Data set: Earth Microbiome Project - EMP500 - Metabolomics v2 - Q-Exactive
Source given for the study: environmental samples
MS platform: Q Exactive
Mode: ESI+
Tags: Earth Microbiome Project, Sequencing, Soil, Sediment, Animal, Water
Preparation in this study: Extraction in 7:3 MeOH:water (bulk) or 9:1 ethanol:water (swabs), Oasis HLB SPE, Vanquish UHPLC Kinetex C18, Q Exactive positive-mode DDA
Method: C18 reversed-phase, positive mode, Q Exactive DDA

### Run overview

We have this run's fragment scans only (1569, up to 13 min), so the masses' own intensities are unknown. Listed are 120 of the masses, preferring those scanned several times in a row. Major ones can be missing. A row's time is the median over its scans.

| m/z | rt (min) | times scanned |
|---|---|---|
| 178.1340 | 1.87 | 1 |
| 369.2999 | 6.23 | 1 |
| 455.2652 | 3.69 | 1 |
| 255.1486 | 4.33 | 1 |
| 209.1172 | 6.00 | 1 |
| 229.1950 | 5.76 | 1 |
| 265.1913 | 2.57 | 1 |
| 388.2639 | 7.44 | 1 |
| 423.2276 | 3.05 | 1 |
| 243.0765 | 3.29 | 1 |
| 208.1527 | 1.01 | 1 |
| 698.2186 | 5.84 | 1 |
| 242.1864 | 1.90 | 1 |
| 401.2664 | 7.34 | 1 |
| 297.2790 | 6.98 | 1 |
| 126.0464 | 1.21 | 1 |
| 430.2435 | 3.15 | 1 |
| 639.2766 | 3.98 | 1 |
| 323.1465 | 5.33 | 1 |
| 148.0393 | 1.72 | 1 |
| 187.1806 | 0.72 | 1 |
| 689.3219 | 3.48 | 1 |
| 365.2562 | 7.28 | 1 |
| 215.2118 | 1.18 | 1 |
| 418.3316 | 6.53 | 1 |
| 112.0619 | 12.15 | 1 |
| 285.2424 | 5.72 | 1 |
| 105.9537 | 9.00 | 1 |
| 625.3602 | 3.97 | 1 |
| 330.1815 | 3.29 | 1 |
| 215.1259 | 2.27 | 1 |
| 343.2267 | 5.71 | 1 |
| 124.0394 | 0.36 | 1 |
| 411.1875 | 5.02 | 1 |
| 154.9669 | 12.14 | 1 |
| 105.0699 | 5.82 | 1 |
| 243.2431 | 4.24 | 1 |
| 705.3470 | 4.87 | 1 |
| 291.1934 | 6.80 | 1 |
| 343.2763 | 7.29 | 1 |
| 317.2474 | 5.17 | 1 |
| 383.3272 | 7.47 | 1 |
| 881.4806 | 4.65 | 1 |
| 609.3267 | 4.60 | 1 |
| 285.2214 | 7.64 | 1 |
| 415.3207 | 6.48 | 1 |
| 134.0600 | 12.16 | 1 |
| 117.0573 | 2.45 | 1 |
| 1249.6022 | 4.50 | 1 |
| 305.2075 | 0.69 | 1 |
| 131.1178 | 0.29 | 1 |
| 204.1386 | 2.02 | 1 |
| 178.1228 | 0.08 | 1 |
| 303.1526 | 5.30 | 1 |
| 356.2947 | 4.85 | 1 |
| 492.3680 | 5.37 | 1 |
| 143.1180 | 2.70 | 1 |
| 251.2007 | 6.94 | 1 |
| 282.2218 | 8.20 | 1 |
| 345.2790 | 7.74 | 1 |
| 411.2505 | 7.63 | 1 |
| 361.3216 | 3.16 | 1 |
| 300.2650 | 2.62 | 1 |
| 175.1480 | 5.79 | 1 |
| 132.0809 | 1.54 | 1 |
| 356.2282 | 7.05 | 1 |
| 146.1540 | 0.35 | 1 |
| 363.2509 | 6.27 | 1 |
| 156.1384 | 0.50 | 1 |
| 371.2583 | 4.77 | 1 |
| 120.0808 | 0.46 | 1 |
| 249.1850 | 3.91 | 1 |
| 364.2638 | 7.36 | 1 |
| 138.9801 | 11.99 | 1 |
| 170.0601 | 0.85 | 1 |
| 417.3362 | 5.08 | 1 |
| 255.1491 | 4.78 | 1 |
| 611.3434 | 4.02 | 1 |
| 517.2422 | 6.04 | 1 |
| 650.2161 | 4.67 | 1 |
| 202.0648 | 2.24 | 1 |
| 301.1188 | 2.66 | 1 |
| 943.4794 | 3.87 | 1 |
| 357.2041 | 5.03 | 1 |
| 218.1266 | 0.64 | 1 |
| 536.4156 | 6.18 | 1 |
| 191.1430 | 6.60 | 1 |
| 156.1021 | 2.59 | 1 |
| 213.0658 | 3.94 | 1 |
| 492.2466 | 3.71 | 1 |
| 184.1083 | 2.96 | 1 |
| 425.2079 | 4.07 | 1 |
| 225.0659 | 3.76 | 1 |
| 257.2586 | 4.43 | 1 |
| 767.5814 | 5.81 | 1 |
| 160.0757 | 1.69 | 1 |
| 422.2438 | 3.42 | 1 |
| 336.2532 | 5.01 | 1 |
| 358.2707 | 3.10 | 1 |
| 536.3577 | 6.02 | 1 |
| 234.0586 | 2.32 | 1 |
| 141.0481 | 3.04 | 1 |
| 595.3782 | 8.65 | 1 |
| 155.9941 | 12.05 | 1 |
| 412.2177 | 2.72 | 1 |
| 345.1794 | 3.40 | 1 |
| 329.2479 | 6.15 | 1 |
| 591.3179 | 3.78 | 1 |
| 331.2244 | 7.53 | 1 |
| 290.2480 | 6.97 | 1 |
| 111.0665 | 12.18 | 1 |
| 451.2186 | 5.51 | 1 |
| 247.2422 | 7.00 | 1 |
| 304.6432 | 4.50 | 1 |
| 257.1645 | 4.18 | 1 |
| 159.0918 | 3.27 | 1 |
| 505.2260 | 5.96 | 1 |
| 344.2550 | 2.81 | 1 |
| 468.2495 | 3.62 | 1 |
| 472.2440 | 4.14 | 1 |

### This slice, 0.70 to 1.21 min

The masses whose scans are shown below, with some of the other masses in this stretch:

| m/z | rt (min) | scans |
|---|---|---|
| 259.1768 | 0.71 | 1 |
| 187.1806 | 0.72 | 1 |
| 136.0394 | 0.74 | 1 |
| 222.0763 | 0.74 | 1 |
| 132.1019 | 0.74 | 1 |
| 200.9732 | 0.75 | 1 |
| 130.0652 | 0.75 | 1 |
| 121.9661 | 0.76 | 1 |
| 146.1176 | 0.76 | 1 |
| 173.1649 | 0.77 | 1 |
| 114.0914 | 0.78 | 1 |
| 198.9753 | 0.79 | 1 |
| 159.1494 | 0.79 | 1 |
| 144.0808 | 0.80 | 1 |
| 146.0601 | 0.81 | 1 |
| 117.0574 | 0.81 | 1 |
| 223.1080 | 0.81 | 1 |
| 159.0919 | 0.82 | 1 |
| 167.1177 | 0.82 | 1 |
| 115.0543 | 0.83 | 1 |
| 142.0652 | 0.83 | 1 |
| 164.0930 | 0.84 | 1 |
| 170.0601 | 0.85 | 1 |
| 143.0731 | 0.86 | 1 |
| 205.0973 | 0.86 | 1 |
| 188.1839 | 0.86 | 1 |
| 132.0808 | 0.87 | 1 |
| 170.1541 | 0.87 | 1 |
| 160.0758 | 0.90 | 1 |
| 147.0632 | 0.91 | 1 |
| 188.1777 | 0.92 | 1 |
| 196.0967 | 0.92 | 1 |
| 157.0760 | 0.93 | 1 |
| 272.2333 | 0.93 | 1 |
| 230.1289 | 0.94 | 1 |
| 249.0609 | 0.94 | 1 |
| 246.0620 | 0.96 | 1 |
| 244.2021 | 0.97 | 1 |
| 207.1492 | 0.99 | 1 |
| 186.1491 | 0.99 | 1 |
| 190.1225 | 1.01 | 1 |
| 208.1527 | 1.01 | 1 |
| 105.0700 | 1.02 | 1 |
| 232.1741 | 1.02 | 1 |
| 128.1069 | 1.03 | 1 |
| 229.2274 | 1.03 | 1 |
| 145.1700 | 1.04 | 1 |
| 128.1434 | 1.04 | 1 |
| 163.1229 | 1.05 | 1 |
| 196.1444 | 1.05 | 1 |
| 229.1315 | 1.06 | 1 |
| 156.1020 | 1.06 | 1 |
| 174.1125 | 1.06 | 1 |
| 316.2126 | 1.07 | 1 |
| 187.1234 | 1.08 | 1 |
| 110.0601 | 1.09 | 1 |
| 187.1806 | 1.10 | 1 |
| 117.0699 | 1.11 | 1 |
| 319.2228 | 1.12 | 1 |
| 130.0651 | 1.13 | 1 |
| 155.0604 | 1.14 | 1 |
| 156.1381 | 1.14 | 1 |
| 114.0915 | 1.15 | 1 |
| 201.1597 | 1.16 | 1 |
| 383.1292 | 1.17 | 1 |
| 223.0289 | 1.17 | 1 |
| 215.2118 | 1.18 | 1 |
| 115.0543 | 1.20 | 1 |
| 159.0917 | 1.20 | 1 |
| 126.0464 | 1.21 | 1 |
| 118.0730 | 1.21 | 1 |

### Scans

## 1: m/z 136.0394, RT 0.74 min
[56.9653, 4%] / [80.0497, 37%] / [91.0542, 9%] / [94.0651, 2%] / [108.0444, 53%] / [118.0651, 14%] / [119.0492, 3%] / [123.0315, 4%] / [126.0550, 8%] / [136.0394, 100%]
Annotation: [M+H-H2O]+ of C7H7NO3; best candidate, uncertain: 5-Aminosalicylic acid, Nc1ccc(O)c(C(=O)O)c1. Class: Benzene and substituted derivatives.
Peaks:
- 80.0497 C5H6N+ (loss of C2O2)
- 108.0444 C6H6NO+ (loss of CO)
- 136.0394 C7H6NO2+ (precursor)
Ranked candidates for C7H7NO3 [M+H-H2O]+:
- 5-Aminosalicylic acid, Nc1ccc(O)c(C(=O)O)c1 63%
- 3-Hydroxyanthranilic acid, Nc1c(O)cccc1C(=O)O 6%
- 3-aminosalicylic acid, Nc1cccc(C(=O)O)c1O 4%
- something else 27%

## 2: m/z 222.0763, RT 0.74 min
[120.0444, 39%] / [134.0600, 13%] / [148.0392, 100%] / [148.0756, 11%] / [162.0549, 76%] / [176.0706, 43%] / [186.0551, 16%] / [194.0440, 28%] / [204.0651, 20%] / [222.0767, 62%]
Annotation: Likely formula C11H11NO4 ([M+H]+, ion C11H12NO4+).
Peaks:
- 120.0444 C7H6NO+ (loss of C4H6O3)
- 134.0600 C8H8NO+ (loss of C3H4O3)
- 148.0392 C8H6NO2+ (loss of C3H6O2)
- 148.0756 C9H10NO+ (loss of C2H2O3)
- 162.0549 C9H8NO2+ (loss of C2H4O2)
- 176.0706 C10H10NO2+ (loss of CH2O2)
- 186.0551 C11H8NO2+ (loss of 2 H2O)
- 194.0440 C9H8NO4+ (loss of C2H4)
- 204.0651 C11H10NO3+ (loss of H2O)
- 222.0767 C11H12NO4+ (precursor)

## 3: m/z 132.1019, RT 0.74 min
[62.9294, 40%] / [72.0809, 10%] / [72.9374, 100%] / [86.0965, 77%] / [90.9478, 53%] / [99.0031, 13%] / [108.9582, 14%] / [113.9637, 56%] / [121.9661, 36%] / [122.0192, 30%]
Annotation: Composition C6H14NO2+; not identified further. Some main peaks are unassigned, so the spectrum may be mixed.

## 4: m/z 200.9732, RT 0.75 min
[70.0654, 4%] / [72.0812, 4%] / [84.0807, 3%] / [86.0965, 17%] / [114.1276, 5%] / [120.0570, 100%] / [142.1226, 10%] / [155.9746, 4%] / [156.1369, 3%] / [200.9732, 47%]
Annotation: Reads as calcium adduct ion (CaC8H3NO3+). This scan alone may not settle the call.

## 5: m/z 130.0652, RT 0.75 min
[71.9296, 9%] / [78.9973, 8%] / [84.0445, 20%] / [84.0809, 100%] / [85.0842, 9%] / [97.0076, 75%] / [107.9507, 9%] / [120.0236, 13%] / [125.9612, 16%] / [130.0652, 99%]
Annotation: Tentative composition C9H8N+. This scan alone may not settle the call. Some main peaks are unassigned, so the spectrum may be mixed.

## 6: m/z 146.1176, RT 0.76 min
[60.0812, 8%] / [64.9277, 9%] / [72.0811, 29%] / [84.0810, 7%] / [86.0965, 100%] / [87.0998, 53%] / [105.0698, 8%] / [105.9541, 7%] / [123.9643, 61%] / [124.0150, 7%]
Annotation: Composition C7H16NO2+; not identified further.
Peaks:
- 60.0812 C3H10N+ (loss of C4H6O2)
- 72.0811 C4H10N+ (loss of C3H6O2)
- 84.0810 C5H10N+ (loss of C2H6O2)
- 86.0965 C5H12N+ (loss of C2H4O2)

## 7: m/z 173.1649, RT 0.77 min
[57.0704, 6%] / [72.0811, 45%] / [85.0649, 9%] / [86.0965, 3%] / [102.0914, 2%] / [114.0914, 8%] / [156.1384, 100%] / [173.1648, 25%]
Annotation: Likely formula C9H20N2O ([M+H]+, ion C9H21N2O+). Class: Carboximidic acids and derivatives.
Peaks:
- 57.0704 C4H9+ (loss of C5H12N2O)
- 72.0811 C4H10N+ (loss of C5H11NO)
- 85.0649 C5H9O+ (loss of C4H12N2)
- 114.0914 C6H12NO+ (loss of C3H9N)
- 156.1384 C9H18NO+ (loss of NH3)
- 173.1648 C9H21N2O+ (precursor)

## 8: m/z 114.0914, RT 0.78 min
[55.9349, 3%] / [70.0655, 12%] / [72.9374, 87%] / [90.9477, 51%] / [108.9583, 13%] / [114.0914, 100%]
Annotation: Tentative composition C6H12NO+. Some main peaks are unassigned, so the spectrum may be mixed.

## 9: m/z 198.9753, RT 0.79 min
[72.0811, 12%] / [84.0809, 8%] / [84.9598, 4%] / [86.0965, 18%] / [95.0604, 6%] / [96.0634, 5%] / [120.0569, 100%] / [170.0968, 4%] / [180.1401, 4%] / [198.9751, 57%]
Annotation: Not annotated.

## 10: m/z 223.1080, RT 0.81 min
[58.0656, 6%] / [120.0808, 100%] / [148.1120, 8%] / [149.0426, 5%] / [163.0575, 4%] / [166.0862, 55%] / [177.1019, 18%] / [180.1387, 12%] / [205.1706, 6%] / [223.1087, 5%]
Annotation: [M+H]+ of C11H14N2O3: Glycyl-phenylalanine, NCC(=O)NC(Cc1ccccc1)C(=O)O, or an isomer much like it. Class: Carboxylic acids and derivatives.
Peaks:
- 58.0656 C3H8N+ (loss of C8H7NO3)
- 120.0808 C8H10N+ (loss of C3H5NO3)
- 148.1120 C10H14N+ (loss of CHNO3)
- 166.0862 C9H12NO2+ (loss of C2H3NO)
- 177.1019 C10H13N2O+ (loss of CH2O2)
- 223.1087 C11H15N2O3+ (precursor)

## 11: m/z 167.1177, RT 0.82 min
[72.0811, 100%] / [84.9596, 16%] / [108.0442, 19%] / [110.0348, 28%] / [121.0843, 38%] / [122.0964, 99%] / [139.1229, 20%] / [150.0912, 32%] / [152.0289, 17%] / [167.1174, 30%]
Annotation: Composition C9H15N2O+; not identified further.
Peaks:
- 72.0811 C4H10N+ (loss of C5H5NO)
- 108.0442 C6H6NO+ (loss of C3H9N)
- 122.0964 C8H12N+ (loss of CH3NO)
- 139.1229 C8H15N2+ (loss of CO)
- 150.0912 C9H12NO+ (loss of NH3)
- 167.1174 C9H15N2O+ (precursor)
Ranked candidates for C9H14N2O [M+H]+:
- NCCCCn1cccc1C=O (in silico) 12%
- NCCCCc1ccc(C=O)[nH]1 (in silico) 4%
- something else 84%

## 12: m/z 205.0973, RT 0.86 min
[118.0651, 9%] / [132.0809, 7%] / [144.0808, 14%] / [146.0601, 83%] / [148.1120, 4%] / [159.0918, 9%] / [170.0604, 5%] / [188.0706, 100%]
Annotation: Level 2: Tryptophan | C11H12N2O2 | [M+H]+ | C(=O)(O)C(N)Cc1c[nH]c2ccccc12 The isomer O=C(O)CNCc1c[nH]c2ccccc12 fits about as well. Class: Organoheterocyclic compounds / Indoles and derivatives.
Peaks:
- 118.0651 C8H8N+ (loss of C3H5NO2)
- 132.0809 C9H10N+ (loss of C2H3NO2)
- 144.0808 C10H10N+ (loss of CH3NO2)
- 146.0601 C9H8NO+ (loss of C2H5NO)
- 159.0918 C10H11N2+ (loss of CH2O2)
- 170.0604 C11H8NO+ (loss of H2O + NH3)
- 188.0706 C11H10NO2+ (loss of NH3)

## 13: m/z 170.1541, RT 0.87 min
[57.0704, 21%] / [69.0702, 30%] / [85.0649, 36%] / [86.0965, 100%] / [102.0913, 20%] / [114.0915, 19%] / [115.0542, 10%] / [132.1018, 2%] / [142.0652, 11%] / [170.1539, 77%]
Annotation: Composition C10H20NO+; not identified further.
Peaks:
- 57.0704 C4H9+ (loss of C6H11NO)
- 69.0702 C5H9+ (loss of C5H11NO)
- 85.0649 C5H9O+ (loss of C5H11N)
- 86.0965 C5H12N+ (loss of C5H8O)
- 102.0913 C5H12NO+ (loss of C5H8)
- 114.0915 C6H12NO+ (loss of C4H8)
- 170.1539 C10H20NO+ (precursor)

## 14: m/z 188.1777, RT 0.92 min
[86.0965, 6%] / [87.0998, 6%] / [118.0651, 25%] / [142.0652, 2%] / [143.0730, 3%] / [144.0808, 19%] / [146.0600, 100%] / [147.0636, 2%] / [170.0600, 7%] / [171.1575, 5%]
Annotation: Low-mass fragments fit 86.0965 C5H12N+.

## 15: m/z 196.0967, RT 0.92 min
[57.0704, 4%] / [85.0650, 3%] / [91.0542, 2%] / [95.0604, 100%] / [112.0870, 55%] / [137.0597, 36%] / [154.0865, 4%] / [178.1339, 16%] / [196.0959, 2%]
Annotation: Composition C10H14NO3+; not identified further.

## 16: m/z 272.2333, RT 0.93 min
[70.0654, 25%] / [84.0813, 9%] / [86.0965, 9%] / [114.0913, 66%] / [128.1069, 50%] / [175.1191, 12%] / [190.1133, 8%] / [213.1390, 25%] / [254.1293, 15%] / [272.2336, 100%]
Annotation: Composition C14H30N3O2+; not identified further.
Peaks:
- 70.0654 C4H8N+
- 84.0813 C5H10N+ (loss of C9H20N2O2)
- 86.0965 C5H12N+ (loss of C9H18N2O2)
- 114.0913 C6H12NO+ (loss of C8H18N2O)
- 128.1069 C7H14NO+ (loss of C7H16N2O)
- 272.2336 C14H30N3O2+ (precursor)

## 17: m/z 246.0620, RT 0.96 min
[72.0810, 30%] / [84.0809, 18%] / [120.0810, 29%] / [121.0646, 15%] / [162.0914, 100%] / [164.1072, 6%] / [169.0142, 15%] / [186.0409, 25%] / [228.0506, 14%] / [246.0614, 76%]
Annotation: Mass differences fit H2O to 228.0506, C2H4O2 to 186.0409. Low-mass fragments fit 84.0809 C5H10N+, 72.0810 C4H10N+. Often a marker: 84.0809 (lysine or pipecolate immonium); isomers are possible. Ranked ion formulas (unconfirmed): C10H16NO2S2+, score 0.33.

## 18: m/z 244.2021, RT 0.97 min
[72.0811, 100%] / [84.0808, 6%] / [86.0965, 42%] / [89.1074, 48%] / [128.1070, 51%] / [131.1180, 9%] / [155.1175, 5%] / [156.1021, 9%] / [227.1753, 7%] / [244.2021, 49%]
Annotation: Likely formula C12H25N3O2 ([M+H]+, ion C12H26N3O2+). Class: Carboxylic acids and derivatives.
Peaks:
- 72.0811 C4H10N+ (loss of C8H16N2O2)
- 84.0808 C5H10N+ (loss of C7H16N2O2)
- 86.0965 C5H12N+ (loss of C7H14N2O2)
- 89.1074 C4H13N2+ (loss of C8H13NO2)
- 128.1070 C7H14NO+ (loss of C5H12N2O)
- 131.1180 C6H15N2O+ (loss of C6H11NO)
- 155.1175 C8H15N2O+ (loss of C4H11NO)
- 156.1021 C8H14NO2+ (loss of C4H12N2)
- 227.1753 C12H23N2O2+ (loss of NH3)
- 244.2021 C12H26N3O2+ (precursor)
Ranked candidates for C12H25N3O2 [M+H]+:
- CC(=O)NC(CC(C)C)C(=O)NCCCCN (in silico) 12%
- CCC(C)C(NC(C)=O)C(=O)NCCCCN (in silico) 6%
- something else 82%

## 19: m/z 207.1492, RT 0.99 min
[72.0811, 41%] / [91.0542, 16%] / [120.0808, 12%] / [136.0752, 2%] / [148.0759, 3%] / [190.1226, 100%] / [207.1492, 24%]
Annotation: Likely formula C12H18N2O ([M+H]+, ion C12H19N2O+). Class: Benzene and substituted derivatives.
Peaks:
- 72.0811 C4H10N+ (loss of C8H9NO)
- 91.0542 C7H7+ (loss of C5H12N2O)
- 120.0808 C8H10N+ (loss of C4H9NO)
- 190.1226 C12H16NO+ (loss of NH3)
- 207.1492 C12H19N2O+ (precursor)
Ranked candidates for C12H18N2O [M+H]+:
- N-(4-aminobutyl)-2-phenylacetamide, NCCCCNC(=O)Cc1ccccc1 (in silico) 22%
- something else 78%

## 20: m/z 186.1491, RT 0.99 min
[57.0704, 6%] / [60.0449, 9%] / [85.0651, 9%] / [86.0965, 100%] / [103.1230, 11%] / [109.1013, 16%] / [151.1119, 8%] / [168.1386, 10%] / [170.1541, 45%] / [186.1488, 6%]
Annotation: Composition C10H20NO2+; not identified further.
Peaks:
- 57.0704 C4H9+ (loss of C6H11NO2)
- 60.0449 C2H6NO+ (loss of C8H14O)
- 85.0651 C5H9O+ (loss of C5H11NO)
- 86.0965 C5H12N+ (loss of C5H8O2)
- 109.1013 C8H13+ (loss of C2H7NO2)
- 151.1119 C10H15O+ (loss of H2O + NH3)
- 168.1386 C10H18NO+ (loss of H2O)
- 186.1488 C10H20NO2+ (precursor)

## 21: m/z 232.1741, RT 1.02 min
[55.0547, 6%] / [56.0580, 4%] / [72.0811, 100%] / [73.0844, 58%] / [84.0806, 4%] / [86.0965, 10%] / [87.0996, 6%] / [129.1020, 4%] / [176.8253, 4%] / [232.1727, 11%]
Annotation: Likely formula C11H22N2O3 ([M+H]+, ion C11H23N2O3+). Class: Carboxylic acids and derivatives. The selected precursor is its M+1 isotope peak.

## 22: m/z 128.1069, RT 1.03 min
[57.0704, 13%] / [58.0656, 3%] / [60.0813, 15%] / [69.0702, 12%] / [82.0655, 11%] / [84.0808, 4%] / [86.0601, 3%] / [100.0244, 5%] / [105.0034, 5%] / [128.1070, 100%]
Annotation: Composition C7H14NO+; not identified further.
Peaks:
- 57.0704 C4H9+ (loss of C3H5NO)
- 58.0656 C3H8N+ (loss of C4H6O)
- 60.0813 C3H10N+ (loss of C4H4O)
- 69.0702 C5H9+ (loss of C2H5NO)
- 82.0655 C5H8N+ (loss of C2H6O)
- 84.0808 C5H10N+ (loss of C2H4O)
- 86.0601 C4H8NO+ (loss of C3H6)
- 128.1070 C7H14NO+ (precursor)

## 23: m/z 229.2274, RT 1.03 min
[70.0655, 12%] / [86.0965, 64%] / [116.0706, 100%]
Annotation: Composition C13H29N2O+; not identified further. This scan alone may not settle the call. Some main peaks are unassigned, so the spectrum may be mixed.

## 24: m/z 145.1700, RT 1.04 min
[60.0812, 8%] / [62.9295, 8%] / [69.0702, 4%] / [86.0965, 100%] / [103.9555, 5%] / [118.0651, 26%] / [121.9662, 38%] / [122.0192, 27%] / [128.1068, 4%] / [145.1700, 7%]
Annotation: Composition C8H21N2+; not identified further. Class: Organonitrogen compounds.
Peaks:
- 60.0812 C3H10N+ (loss of C5H11N)
- 86.0965 C5H12N+ (loss of C3H9N)
- 145.1700 C8H21N2+ (precursor)
Ranked candidates for C8H21N2 [M]+:
- C[N+](C)(C)CCCCCN 24%
- something else 76%

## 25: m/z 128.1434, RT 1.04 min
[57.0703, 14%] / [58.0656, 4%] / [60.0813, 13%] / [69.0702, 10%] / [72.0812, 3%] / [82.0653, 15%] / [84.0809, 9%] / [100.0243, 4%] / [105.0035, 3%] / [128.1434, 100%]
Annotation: Composition C8H18N+; not identified further.
Peaks:
- 57.0703 C4H9+ (loss of C4H9N)
- 58.0656 C3H8N+ (loss of C5H10)
- 60.0813 C3H10N+ (loss of C5H8)
- 69.0702 C5H9+ (loss of C3H9N)
- 72.0812 C4H10N+ (loss of C4H8)
- 84.0809 C5H10N+ (loss of C3H8)
- 128.1434 C8H18N+ (precursor)

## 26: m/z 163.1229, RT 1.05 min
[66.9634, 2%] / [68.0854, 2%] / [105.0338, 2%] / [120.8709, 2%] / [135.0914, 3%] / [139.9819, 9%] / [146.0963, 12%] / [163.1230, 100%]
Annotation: Tentative composition C10H15N2+. This scan alone may not settle the call.

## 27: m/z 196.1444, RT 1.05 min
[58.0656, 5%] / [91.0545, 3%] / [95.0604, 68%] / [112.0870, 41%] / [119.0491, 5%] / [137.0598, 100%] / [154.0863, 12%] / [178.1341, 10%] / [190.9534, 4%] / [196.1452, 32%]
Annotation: Likely formula C10H17N3O ([M+H]+, ion C10H18N3O+).
Peaks:
- 58.0656 C3H8N+ (loss of C7H10N2O)
- 95.0604 C5H7N2+ (loss of C5H11NO)
- 112.0870 C5H10N3+ (loss of C5H8O)
- 178.1341 C10H16N3+ (loss of H2O)
- 196.1452 C10H18N3O+ (precursor)
Ranked candidates for C10H17N3O [M+H]+:
- N-[2-(1H-imidazol-4-yl)ethyl]-3-methylbutanamide, CC(C)CC(=O)NCCc1c[nH]cn1 10%
- something else 90%

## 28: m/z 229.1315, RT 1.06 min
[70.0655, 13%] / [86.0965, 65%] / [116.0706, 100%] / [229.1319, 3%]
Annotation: Appears at about the same time as scan 19, and the two masses fit one molecule, C12H18N2O, as [M+H]+ there and [M+Na]+ here. The ion is then C12H18N2NaO+.

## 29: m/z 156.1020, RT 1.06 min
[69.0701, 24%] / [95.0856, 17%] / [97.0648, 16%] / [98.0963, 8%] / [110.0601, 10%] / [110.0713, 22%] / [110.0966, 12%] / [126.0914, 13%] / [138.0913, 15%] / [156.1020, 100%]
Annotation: Composition C8H14NO2+; not identified further.
Peaks:
- 69.0701 C5H9+ (loss of C3H5NO2)
- 95.0856 C7H11+ (loss of CH3NO2)
- 97.0648 C6H9O+ (loss of C2H5NO)
- 98.0963 C6H12N+ (loss of C2H2O2)
- 110.0601 C6H8NO+ (loss of C2H6O)
- 110.0966 C7H12N+ (loss of CH2O2)
- 126.0914 C7H12NO+ (loss of CH2O)
- 138.0913 C8H12NO+ (loss of H2O)
- 156.1020 C8H14NO2+ (precursor)

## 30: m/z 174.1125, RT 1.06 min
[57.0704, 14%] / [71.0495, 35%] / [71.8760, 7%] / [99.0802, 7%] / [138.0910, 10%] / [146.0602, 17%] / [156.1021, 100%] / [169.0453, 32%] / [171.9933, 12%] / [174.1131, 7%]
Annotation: Tentatively swainsonine, OC1CN2CCCC(O)C2C1O or a related isomer (C8H15NO3, [M+H]+).
Peaks:
- 57.0704 C4H9+ (loss of C4H7NO3)
- 71.0495 C4H7O+ (loss of C4H9NO2)
- 99.0802 C6H11O+ (loss of C2H5NO2)
- 138.0910 C8H12NO+ (loss of 2 H2O)
- 156.1021 C8H14NO2+ (loss of H2O)
- 174.1131 C8H16NO3+ (precursor)
Ranked candidates for C8H15NO3 [M+H]+:
- swainsonine, OC1CN2CCCC(O)C2C1O 34%
- 1,2,3,5,6,7,8,8a-octahydroindolizine-1,7,8-triol, OC1CCN2CCC(O)C2C1O 7%
- 2-(hydroxymethyl)-1-azabicyclo[2.2.2]octane-3,3-diol, OCC1N2CCC(CC2)C1(O)O 3%
- something else 56%

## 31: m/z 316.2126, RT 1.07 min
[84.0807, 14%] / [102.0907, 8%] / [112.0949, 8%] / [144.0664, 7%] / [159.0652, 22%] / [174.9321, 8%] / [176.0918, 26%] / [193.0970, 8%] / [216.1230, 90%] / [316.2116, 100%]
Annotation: [M+H]+ of C16H29NO5; best candidate, uncertain: COC(=O)CCC(=O)OCCN1C(C)(C)CC(O)CC1(C)C.
Peaks:
- 84.0807 C5H10N+
- 102.0907 C5H12NO+
- 144.0664 C6H10NO3+ (loss of C10H20O2)
- 159.0652 C7H11O4+ (loss of C9H19NO)
- 176.0918 C7H14NO4+ (loss of C9H16O)
- 216.1230 C10H18NO4+ (loss of C6H12O)
- 316.2116 C16H30NO5+ (precursor)
Ranked candidates for C16H29NO5 [M+H]+:
- COC(=O)CCC(=O)OCCN1C(C)(C)CC(O)CC1(C)C 62%
- C=C(CC(=O)OC)OOCCN1C(C)(C)CC(O)CC1(C)C 6%
- COC(=O)CCC(=O)OCCN1C(C)(C)CCC(O)C1(C)C 3%
- something else 29%

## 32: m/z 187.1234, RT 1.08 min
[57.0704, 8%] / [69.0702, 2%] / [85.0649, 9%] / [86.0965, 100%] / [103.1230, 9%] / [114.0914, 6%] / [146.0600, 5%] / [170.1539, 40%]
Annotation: Tentative composition C12H15N2+.

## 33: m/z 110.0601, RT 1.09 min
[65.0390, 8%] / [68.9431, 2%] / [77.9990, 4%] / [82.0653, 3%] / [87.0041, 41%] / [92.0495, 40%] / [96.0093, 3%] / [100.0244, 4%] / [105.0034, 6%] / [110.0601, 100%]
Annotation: Tentative composition C6H8NO+.
Peaks:
- 65.0390 C5H5+ (loss of CH3NO)
- 82.0653 C5H8N+ (loss of CO)
- 92.0495 C6H6N+ (loss of H2O)
- 110.0601 C6H8NO+ (precursor)

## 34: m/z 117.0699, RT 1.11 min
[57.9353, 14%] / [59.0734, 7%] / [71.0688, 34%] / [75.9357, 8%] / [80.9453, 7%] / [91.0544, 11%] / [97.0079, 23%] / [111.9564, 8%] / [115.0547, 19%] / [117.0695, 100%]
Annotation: Low-mass fragments fit 115.0547 C9H7+, 91.0544 C7H7+. Often a marker: 91.0544 (benzyl or tropylium); isomers are possible.

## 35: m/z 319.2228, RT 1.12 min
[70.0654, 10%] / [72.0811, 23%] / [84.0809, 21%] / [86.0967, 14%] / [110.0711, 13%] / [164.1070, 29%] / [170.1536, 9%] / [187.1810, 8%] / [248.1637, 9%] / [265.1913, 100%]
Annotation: Likely formula C15H30N2O5 ([M+H]+, ion C15H31N2O5+). Class: Carboxylic acids and derivatives. This scan alone may not settle the call.
Peaks:
- 70.0654 C4H8N+
- 72.0811 C4H10N+
- 84.0809 C5H10N+
- 86.0967 C5H12N+
- 164.1070 C10H14NO+
- 170.1536 C10H20NO+ (loss of C5H11NO4)
- 187.1810 C10H23N2O+ (loss of C5H8O4)
- 248.1637 C15H22NO2+
- 265.1913 C15H25N2O2+ (loss of 3 H2O)
Ranked candidates for C15H30N2O5 [M+H]+:
- Pegvaliase, COCCOCCCCCC(=O)NCCCCC(N)C(=O)O 29%
- something else 71%

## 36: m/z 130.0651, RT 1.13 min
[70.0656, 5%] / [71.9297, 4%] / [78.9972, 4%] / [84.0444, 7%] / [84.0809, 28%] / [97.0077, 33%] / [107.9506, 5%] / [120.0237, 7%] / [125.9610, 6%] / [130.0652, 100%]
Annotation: Tentative composition C9H8N+.

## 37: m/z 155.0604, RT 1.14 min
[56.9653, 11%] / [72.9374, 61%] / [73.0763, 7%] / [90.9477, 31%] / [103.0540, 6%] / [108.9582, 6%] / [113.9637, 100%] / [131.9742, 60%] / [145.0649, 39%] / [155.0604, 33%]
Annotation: Low-mass fragments fit 73.0763 C3H9N2+.

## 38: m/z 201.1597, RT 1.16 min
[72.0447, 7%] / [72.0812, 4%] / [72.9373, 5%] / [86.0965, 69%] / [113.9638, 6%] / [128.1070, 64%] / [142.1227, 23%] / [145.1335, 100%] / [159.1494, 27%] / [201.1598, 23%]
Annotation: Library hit: CCC(=O)NCCCCCNC(C)=O; C10H20N2O2; [M+H]+. Stereochemistry is not determined.
Peaks:
- 72.0447 C3H6NO+ (loss of C7H15NO)
- 72.0812 C4H10N+ (loss of C6H11NO2)
- 86.0965 C5H12N+ (loss of C5H9NO2)
- 128.1070 C7H14NO+ (loss of C3H7NO)
- 142.1227 C8H16NO+ (*CCCCCNC(=O)CC)
- 145.1335 C7H17N2O+ (*NCCCCCNC(C)=O)
- 159.1494 C8H19N2O+ (loss of C2H2O)
- 201.1598 C10H21N2O2+ (precursor)

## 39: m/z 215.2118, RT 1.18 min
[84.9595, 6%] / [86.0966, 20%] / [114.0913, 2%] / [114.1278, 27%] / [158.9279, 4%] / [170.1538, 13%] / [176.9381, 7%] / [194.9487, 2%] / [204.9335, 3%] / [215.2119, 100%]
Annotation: Likely formula C12H26N2O ([M+H]+, ion C12H27N2O+).
Peaks:
- 86.0966 C5H12N+ (loss of C7H15NO)
- 114.0913 C6H12NO+ (loss of C6H15N)
- 114.1278 C7H16N+ (loss of C5H11NO)
- 170.1538 C10H20NO+ (loss of C2H7N)
- 215.2119 C12H27N2O+ (precursor)

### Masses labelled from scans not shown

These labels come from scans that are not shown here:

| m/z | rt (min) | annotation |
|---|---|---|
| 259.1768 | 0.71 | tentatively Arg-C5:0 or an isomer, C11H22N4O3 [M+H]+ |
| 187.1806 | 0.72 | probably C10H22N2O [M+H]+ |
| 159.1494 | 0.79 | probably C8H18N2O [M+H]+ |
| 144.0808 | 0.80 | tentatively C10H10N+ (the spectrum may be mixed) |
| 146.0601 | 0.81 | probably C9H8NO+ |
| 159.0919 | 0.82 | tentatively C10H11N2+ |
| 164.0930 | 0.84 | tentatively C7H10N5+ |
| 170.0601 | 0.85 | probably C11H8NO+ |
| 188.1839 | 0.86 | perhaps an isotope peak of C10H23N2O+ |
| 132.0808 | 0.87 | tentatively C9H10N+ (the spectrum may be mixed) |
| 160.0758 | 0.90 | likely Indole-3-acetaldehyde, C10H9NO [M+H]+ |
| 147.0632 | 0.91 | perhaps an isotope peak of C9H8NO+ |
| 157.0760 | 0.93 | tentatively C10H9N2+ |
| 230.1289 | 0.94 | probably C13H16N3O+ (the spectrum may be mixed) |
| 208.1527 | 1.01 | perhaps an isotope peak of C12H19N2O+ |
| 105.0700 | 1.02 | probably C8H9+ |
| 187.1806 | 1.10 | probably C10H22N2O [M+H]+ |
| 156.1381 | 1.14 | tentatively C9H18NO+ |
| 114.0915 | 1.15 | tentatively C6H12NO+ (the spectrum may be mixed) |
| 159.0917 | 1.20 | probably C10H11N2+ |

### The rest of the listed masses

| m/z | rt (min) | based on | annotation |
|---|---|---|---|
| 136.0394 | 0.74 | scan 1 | tentatively 5-Aminosalicylic acid, C7H7NO3 [M+H-H2O]+ |
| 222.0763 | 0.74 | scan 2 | probably C11H11NO4 [M+H]+ |
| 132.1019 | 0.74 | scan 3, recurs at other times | probably C6H14NO2+ (the spectrum may be mixed) (perhaps background, or a peak's tail) |
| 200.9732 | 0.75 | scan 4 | probably a calcium adduct ion |
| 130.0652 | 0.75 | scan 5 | tentatively C9H8N+ (the spectrum may be mixed) |
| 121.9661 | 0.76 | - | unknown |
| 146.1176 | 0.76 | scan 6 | C7H16NO2+ |
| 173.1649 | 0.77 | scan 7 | probably C9H20N2O [M+H]+ |
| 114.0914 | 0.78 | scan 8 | tentatively C6H12NO+ (the spectrum may be mixed) |
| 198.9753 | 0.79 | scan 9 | unknown |
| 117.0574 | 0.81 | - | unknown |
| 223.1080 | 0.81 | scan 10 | Glycyl-phenylalanine or an isomer, C11H14N2O3 [M+H]+ |
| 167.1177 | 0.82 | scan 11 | C9H15N2O+ |
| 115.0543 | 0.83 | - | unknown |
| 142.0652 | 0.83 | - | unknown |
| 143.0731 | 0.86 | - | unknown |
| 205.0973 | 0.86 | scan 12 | putatively Tryptophan or an isomer, C11H12N2O2 [M+H]+ |
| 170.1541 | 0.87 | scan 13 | C10H20NO+ |
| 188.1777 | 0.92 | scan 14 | unknown |
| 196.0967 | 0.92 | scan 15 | probably C10H14NO3+ |
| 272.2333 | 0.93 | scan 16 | C14H30N3O2+ |
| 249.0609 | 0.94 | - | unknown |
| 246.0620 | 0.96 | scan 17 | unknown |
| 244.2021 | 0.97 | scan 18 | probably C12H25N3O2 [M+H]+ |
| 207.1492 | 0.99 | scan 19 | probably C12H18N2O [M+H]+ |
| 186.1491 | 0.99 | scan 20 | C10H20NO2+ |
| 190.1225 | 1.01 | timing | probably [M+H-NH3]+ of the molecule that gives 207.1492 (C12H18N2O) |
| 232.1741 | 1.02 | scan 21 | perhaps an isotope peak of C11H23N2O3+ |
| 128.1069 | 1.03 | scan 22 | C7H14NO+ |
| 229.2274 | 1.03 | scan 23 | probably C13H29N2O+ (the spectrum may be mixed) |
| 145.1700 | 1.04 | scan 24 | C8H21N2+ |
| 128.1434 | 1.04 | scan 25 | C8H18N+ |
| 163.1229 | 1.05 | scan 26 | tentatively C10H15N2+ |
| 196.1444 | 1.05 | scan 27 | probably C10H17N3O [M+H]+ |
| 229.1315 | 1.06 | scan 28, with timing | probably [M+Na]+ of the molecule that gives 207.1492 (C12H18N2O) |
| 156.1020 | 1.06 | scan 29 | C8H14NO2+ |
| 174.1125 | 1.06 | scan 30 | tentatively swainsonine or an isomer, C8H15NO3 [M+H]+ |
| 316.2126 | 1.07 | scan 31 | tentatively COC(=O)CCC(=O)OCCN1C(C)(C)CC(O)CC1(C)C, C16H29NO5 [M+H]+, usually a lab contaminant |
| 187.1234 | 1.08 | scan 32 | tentatively C12H15N2+ |
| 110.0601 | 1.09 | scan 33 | tentatively C6H8NO+ |
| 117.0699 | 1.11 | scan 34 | unknown |
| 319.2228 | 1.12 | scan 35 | probably C15H30N2O5 [M+H]+ |
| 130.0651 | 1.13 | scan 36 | tentatively C9H8N+ |
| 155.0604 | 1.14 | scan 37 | unknown |
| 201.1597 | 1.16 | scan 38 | putatively CCC(=O)NCCCCCNC(C)=O, C10H20N2O2 [M+H]+ |
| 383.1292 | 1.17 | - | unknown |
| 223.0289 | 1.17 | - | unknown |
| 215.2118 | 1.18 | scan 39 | probably C12H26N2O [M+H]+ |
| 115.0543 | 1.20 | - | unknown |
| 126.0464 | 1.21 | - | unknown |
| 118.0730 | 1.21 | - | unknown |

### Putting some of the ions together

- At 0.99 min, 3 masses probably come from one molecule, C12H18N2O: 207.1492 [M+H]+, 229.1315 [M+Na]+ and 190.1225 [M+H-NH3]+.